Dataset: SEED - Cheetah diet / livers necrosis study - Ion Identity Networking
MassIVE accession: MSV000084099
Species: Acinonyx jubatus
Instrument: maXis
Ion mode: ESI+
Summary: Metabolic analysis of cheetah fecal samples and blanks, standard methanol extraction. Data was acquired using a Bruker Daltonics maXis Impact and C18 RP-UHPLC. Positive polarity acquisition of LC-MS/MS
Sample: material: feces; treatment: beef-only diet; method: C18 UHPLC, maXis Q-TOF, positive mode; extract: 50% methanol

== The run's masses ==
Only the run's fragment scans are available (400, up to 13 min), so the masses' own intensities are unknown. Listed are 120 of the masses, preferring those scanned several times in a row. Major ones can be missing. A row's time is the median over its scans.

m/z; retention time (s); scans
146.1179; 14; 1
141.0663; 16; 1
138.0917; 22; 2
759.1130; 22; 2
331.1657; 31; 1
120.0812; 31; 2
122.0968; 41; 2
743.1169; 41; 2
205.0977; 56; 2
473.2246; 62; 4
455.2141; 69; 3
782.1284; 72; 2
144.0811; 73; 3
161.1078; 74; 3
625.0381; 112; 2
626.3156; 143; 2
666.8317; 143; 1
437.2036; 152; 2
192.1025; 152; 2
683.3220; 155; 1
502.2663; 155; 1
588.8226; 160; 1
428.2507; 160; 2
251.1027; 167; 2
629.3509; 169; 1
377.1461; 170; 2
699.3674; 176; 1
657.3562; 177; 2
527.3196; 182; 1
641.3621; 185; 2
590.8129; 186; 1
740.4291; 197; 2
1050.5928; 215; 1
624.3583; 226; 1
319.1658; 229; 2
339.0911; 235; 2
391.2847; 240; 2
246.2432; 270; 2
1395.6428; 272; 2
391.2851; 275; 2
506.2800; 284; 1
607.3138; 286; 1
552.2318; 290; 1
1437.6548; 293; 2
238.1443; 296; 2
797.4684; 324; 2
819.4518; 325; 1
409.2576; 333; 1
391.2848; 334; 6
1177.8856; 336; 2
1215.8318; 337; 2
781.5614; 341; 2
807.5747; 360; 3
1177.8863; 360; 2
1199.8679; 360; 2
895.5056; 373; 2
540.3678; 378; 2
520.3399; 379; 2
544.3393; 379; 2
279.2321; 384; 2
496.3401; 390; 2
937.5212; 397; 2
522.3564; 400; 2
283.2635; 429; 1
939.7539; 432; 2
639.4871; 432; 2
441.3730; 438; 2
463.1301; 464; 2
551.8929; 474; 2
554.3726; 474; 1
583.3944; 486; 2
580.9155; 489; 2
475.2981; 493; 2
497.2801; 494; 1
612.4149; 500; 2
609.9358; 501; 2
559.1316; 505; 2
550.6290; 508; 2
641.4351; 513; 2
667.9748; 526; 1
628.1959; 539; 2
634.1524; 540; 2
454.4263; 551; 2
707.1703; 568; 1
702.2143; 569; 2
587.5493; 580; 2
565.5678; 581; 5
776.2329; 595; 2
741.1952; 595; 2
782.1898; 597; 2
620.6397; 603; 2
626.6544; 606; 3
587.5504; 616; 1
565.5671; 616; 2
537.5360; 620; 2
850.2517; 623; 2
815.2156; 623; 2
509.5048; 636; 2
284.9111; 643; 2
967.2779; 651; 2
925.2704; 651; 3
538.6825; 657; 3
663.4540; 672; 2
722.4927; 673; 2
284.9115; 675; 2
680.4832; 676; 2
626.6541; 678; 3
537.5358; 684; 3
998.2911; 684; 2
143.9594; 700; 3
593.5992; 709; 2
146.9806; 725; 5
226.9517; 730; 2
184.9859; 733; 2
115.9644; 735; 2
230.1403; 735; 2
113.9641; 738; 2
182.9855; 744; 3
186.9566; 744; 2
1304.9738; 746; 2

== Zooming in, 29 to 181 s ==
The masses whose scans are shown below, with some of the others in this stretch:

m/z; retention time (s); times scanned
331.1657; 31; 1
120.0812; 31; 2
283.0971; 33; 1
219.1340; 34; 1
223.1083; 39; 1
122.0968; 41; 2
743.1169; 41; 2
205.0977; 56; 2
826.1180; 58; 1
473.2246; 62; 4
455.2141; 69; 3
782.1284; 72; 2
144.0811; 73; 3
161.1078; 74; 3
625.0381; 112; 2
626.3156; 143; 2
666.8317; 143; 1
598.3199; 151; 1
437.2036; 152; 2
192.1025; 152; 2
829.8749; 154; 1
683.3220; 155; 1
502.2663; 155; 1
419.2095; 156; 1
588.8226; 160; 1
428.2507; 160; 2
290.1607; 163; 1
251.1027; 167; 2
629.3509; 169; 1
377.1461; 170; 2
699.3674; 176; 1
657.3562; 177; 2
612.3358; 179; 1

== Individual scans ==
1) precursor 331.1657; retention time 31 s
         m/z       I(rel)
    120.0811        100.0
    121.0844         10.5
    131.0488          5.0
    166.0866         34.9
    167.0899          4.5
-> The ion is C18H23N2O4+. Likely class: Carboxylic acids and derivatives.
Annotated peaks:
166.0866: C9H12NO2+
131.0488: C9H7O+
120.0811: C8H10N+

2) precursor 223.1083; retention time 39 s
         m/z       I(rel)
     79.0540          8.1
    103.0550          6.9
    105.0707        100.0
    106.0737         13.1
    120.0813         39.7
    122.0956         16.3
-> Likely formula C11H14N2O3 ([M+H]+, ion C11H15N2O3+).
Annotated peaks:
120.0813: C8H10N+
105.0707: C8H9+
103.0550: C8H7+
79.0540: C6H7+

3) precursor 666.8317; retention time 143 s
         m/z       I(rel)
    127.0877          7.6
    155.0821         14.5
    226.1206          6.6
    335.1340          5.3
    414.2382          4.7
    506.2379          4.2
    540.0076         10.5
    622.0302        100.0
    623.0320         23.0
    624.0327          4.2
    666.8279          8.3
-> By mass alone: 155.0821 C7H11N2O2+, 127.0877 C6H11N2O+.

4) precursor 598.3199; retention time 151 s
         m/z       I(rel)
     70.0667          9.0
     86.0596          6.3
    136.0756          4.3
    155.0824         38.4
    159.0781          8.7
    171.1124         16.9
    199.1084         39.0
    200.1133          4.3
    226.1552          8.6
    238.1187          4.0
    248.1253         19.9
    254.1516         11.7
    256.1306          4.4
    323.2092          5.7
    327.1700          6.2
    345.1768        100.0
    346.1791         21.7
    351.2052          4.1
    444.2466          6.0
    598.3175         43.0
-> Best ion formula, uncertain: C26H44N7O9+. This ion alone may not settle the call.
Annotated peaks:
598.3175: C26H44N7O9+ precursor
444.2466: C19H34N5O7+
345.1768: C14H25N4O6+
323.2092: C16H27N4O3+
254.1516: C12H20N3O3+
238.1187: C11H16N3O3+
226.1552: C11H20N3O2+
199.1084: C9H15N2O3+
155.0824: C7H11N2O2+
136.0756: C8H10NO+
86.0596: C4H8NO+

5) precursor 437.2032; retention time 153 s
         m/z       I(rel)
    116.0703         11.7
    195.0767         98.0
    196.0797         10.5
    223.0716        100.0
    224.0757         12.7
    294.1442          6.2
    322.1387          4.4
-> Best ion formula, uncertain: C20H29N4O7+.
Annotated peaks:
223.0716: C10H11N2O4+
195.0767: C9H11N2O3+
116.0703: C5H10NO2+

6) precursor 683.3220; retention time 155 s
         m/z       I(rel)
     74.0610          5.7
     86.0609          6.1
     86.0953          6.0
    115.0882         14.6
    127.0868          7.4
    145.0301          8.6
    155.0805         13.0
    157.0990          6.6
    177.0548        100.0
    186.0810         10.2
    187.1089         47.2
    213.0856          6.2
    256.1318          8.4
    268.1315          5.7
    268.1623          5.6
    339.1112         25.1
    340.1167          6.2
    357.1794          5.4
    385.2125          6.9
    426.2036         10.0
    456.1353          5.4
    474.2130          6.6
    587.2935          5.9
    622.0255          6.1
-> By mass alone: 86.0609 C4H8NO+, 74.0610 C3H8NO+.

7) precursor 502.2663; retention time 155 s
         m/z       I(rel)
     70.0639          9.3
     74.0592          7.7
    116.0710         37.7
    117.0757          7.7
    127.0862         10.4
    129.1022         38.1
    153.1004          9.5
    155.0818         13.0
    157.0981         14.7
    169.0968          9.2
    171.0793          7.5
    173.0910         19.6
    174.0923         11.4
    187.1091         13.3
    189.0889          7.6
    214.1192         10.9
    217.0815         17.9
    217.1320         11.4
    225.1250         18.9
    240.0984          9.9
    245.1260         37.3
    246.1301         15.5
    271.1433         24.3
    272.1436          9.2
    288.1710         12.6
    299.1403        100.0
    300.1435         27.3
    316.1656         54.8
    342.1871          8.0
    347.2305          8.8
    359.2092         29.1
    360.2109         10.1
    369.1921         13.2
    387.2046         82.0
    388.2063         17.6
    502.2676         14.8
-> Best ion formula, uncertain: C25H36N5O6+.
Annotated peaks:
502.2676: C25H36N5O6+ precursor
387.2046: C20H27N4O4+
369.1921: C20H25N4O3+
359.2092: C19H27N4O3+
347.2305: C15H31N4O5+
316.1656: C17H22N3O3+
299.1403: C17H19N2O3+
288.1710: C16H22N3O2+
272.1436: C20H18N+
245.1260: C9H17N4O4+
240.0984: C10H14N3O4+
225.1250: C11H17N2O3+
214.1192: C9H16N3O3+
187.1091: C8H15N2O3+
174.0923: C11H12NO+
169.0968: C8H13N2O2+
157.0981: C7H13N2O2+
155.0818: C7H11N2O2+
129.1022: C6H13N2O+
127.0862: C6H11N2O+
116.0710: C5H10NO2+

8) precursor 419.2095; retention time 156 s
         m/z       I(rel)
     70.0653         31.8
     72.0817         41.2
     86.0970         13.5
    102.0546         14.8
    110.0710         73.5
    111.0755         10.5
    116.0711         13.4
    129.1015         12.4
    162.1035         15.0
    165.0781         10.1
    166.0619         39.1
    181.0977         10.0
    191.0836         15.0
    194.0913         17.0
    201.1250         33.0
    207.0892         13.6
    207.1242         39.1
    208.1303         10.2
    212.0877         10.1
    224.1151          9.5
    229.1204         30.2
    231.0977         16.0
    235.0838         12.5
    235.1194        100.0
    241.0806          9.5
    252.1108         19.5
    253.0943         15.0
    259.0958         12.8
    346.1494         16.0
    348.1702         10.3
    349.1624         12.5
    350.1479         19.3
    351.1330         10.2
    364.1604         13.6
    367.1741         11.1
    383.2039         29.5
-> By mass alone: 116.0711 C5H10NO2+, 110.0710 C5H8N3+, 102.0546 C4H8NO2+, 86.0970 C5H12N+, 72.0817 C4H10N+, 70.0653 C4H8N+. Possible markers: 110.0710 (histidine immonium), 70.0653 (proline immonium).

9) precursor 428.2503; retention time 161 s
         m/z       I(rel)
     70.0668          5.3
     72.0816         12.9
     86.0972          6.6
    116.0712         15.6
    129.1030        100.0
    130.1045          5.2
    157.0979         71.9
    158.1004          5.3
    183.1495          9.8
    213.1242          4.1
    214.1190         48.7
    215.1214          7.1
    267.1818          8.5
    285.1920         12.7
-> [M+H]+ of C19H33N5O6; a weak lead is CC(C)C(NC(=O)CN)C(=O)NCC(=O)NC(C(=O)N1CCCC1C(=O)O)C(C)C or something close to it. Likely class: Polypeptides.
Annotated peaks:
285.1920: C13H25N4O3+
214.1190: C9H16N3O3+
213.1242: C10H17N2O3+
183.1495: C10H19N2O+
157.0979: C7H13N2O2+
129.1030: C6H13N2O+
116.0712: C5H10NO2+
86.0972: C5H12N+
72.0816: C4H10N+

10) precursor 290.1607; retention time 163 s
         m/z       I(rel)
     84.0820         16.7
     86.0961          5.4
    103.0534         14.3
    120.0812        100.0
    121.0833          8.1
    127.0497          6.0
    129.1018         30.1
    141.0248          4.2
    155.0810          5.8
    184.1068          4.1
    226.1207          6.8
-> By mass alone: 86.0961 C5H12N+.

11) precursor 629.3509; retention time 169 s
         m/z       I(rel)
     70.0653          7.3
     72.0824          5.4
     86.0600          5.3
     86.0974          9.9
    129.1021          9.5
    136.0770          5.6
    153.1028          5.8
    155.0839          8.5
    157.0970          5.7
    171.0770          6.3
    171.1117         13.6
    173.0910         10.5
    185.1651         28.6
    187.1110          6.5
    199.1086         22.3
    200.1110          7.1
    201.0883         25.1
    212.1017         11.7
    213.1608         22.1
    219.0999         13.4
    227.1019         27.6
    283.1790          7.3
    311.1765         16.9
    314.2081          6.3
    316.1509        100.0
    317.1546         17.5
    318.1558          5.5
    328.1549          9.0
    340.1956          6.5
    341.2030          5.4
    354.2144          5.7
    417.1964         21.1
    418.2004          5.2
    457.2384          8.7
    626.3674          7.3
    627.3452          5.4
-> Likely formula C28H48N6O10 ([M+H]+, ion C28H49N6O10+). Likely class: Polypeptides.
Annotated peaks:
417.1964: C12H29N6O10+
328.1549: C19H22NO4+
316.1509: C13H22N3O6+
314.2081: C15H28N3O4+
311.1765: C19H23N2O2+
227.1019: C8H13N5O3+•
219.0999: C9H11N6O+
213.1608: C11H21N2O2+
199.1086: C9H15N2O3+
185.1651: C10H21N2O+
171.0770: C7H11N2O3+
157.0970: C7H13N2O2+
153.1028: C8H13N2O+
136.0770: C8H10NO+
129.1021: C6H13N2O+
86.0974: C5H12N+
86.0600: C4H8NO+
70.0653: C4H8N+

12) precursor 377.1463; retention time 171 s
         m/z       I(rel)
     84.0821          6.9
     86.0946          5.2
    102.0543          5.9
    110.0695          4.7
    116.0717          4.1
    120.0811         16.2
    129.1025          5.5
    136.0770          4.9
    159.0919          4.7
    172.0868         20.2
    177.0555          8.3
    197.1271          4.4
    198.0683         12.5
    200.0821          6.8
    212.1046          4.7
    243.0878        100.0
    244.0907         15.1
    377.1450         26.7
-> Likely Riboflavin, Cc1cc2nc3c(=O)[nH]c(=O)nc-3n(CC(O)C(O)C(O)CO)c2cc1C (C17H20N4O6, [M+H]+). Likely class: Pteridines and derivatives.
Candidates for C17H20N4O6 [M+H]+, with the chance of each:
Riboflavin, Cc1cc2nc3c(=O)[nH]c(=O)nc-3n(CC(O)C(O)C(O)CO)c2cc1C: 0.87
none of these: 0.13
Annotated peaks:
377.1450: C17H21N4O6+ precursor
200.0821: C11H10N3O+
198.0683: C13H10O2+•
177.0555: C10H9O3+
172.0868: C10H10N3+
159.0919: C10H11N2+
136.0770: C8H10NO+
129.1025: C6H13N2O+
120.0811: C8H10N+
116.0717: C5H10NO2+

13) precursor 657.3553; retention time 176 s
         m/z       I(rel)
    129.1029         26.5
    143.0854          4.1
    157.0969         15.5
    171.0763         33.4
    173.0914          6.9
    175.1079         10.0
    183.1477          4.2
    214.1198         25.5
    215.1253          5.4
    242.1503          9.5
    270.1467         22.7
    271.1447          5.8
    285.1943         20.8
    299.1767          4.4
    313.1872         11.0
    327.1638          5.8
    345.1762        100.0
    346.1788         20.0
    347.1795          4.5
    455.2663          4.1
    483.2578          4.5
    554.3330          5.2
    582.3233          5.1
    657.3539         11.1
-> Best ion formula, uncertain: C28H49N8O10+.
Annotated peaks:
657.3539: C28H49N8O10+ precursor
554.3330: C25H44N7O7+
483.2578: C21H35N6O7+
327.1638: C9H23N6O7+
299.1767: C18H23N2O2+
271.1447: C16H19N2O2+
242.1503: C11H20N3O3+
214.1198: C9H16N3O3+
175.1079: C7H15N2O3+
171.0763: C7H11N2O3+
157.0969: C7H13N2O2+
143.0854: C11H11+
129.1029: C6H13N2O+

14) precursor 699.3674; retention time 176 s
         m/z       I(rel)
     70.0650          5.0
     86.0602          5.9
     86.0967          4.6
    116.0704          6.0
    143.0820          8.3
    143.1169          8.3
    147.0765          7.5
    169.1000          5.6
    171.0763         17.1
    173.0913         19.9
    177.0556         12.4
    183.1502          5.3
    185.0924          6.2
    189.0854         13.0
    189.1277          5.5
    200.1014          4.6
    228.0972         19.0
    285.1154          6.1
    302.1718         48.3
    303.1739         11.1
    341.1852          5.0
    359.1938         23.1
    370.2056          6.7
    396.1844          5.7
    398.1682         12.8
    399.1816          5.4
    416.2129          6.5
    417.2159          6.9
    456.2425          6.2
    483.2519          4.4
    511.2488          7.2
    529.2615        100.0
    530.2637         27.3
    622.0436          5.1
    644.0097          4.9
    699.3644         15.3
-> Best ion formula, uncertain: C30H51N8O11+. This ion alone may not settle the call.
Annotated peaks:
699.3644: C30H51N8O11+ precursor
511.2488: C17H35N8O10+
456.2425: C15H34N7O9+
399.1816: C23H27O6+
396.1844: C12H26N7O8+
370.2056: C11H28N7O7+
341.1852: C16H21N8O+
228.0972: C7H12N6O3+•
189.1277: C13H17O+
185.0924: C8H13N2O3+
183.1502: C10H19N2O+
177.0556: C10H9O3+
171.0763: C7H11N2O3+
147.0765: C5H11N2O3+
143.0820: C6H11N2O2+
116.0704: C5H10NO2+
86.0967: C5H12N+
86.0602: C4H8NO+
70.0650: C4H8N+

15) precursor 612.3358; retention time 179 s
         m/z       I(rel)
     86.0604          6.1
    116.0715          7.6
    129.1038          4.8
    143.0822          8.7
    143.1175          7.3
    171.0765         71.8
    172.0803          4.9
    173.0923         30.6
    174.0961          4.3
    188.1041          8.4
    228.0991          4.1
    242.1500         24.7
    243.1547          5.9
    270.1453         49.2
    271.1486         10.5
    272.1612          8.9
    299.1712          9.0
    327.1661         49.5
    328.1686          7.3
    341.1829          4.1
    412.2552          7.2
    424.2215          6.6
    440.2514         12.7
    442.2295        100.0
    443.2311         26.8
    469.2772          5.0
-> Best ion formula, uncertain: C27H46N7O9+.
Annotated peaks:
469.2772: C21H37N6O6+
442.2295: C19H32N5O7+
440.2514: C20H34N5O6+
424.2215: C19H30N5O6+
272.1612: C12H22N3O4+
270.1453: C12H20N3O4+
242.1500: C11H20N3O3+
188.1041: C7H14N3O3+
173.0923: C7H13N2O3+
171.0765: C7H11N2O3+
143.1175: C7H15N2O+
143.0822: C6H11N2O2+
116.0715: C5H10NO2+
86.0604: C4H8NO+

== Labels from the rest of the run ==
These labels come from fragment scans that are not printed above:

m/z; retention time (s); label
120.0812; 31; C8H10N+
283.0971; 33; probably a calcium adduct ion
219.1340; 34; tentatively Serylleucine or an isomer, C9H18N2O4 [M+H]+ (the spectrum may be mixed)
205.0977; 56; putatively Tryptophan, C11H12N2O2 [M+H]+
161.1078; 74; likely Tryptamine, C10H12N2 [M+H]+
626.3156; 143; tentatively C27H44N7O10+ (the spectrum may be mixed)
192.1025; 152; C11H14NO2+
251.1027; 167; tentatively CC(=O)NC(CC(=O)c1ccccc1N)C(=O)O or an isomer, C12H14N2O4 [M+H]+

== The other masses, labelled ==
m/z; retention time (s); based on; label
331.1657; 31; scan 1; C18H23N2O4+
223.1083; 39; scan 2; probably C11H14N2O3 [M+H]+
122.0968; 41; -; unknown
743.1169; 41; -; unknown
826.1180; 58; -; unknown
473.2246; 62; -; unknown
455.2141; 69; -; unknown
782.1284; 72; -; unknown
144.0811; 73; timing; probably [M+H-NH3]+ of the molecule that gives 161.1078 (likely Tryptamine)
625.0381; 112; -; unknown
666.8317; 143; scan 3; unknown
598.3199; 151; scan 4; tentatively C26H44N7O9+
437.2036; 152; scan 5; tentatively C20H29N4O7+
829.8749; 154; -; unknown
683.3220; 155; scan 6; unknown
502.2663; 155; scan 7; tentatively C25H36N5O6+
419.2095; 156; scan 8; unknown
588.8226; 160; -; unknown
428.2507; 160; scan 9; tentatively CC(C)C(NC(=O)CN)C(=O)NCC(=O)NC(C(=O)N1CCCC1C(=O)O)C(C)C or an isomer, C19H33N5O6 [M+H]+
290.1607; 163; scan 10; unknown
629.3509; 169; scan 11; probably C28H48N6O10 [M+H]+
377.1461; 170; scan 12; likely Riboflavin, C17H20N4O6 [M+H]+
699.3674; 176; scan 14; tentatively C30H51N8O11+
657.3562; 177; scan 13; tentatively C28H49N8O10+
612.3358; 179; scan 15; tentatively C27H46N7O9+

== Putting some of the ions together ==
- At 74 s, 2 masses probably come from one molecule, likely Tryptamine (C10H12N2): 161.1078 [M+H]+ and 144.0811 [M+H-NH3]+.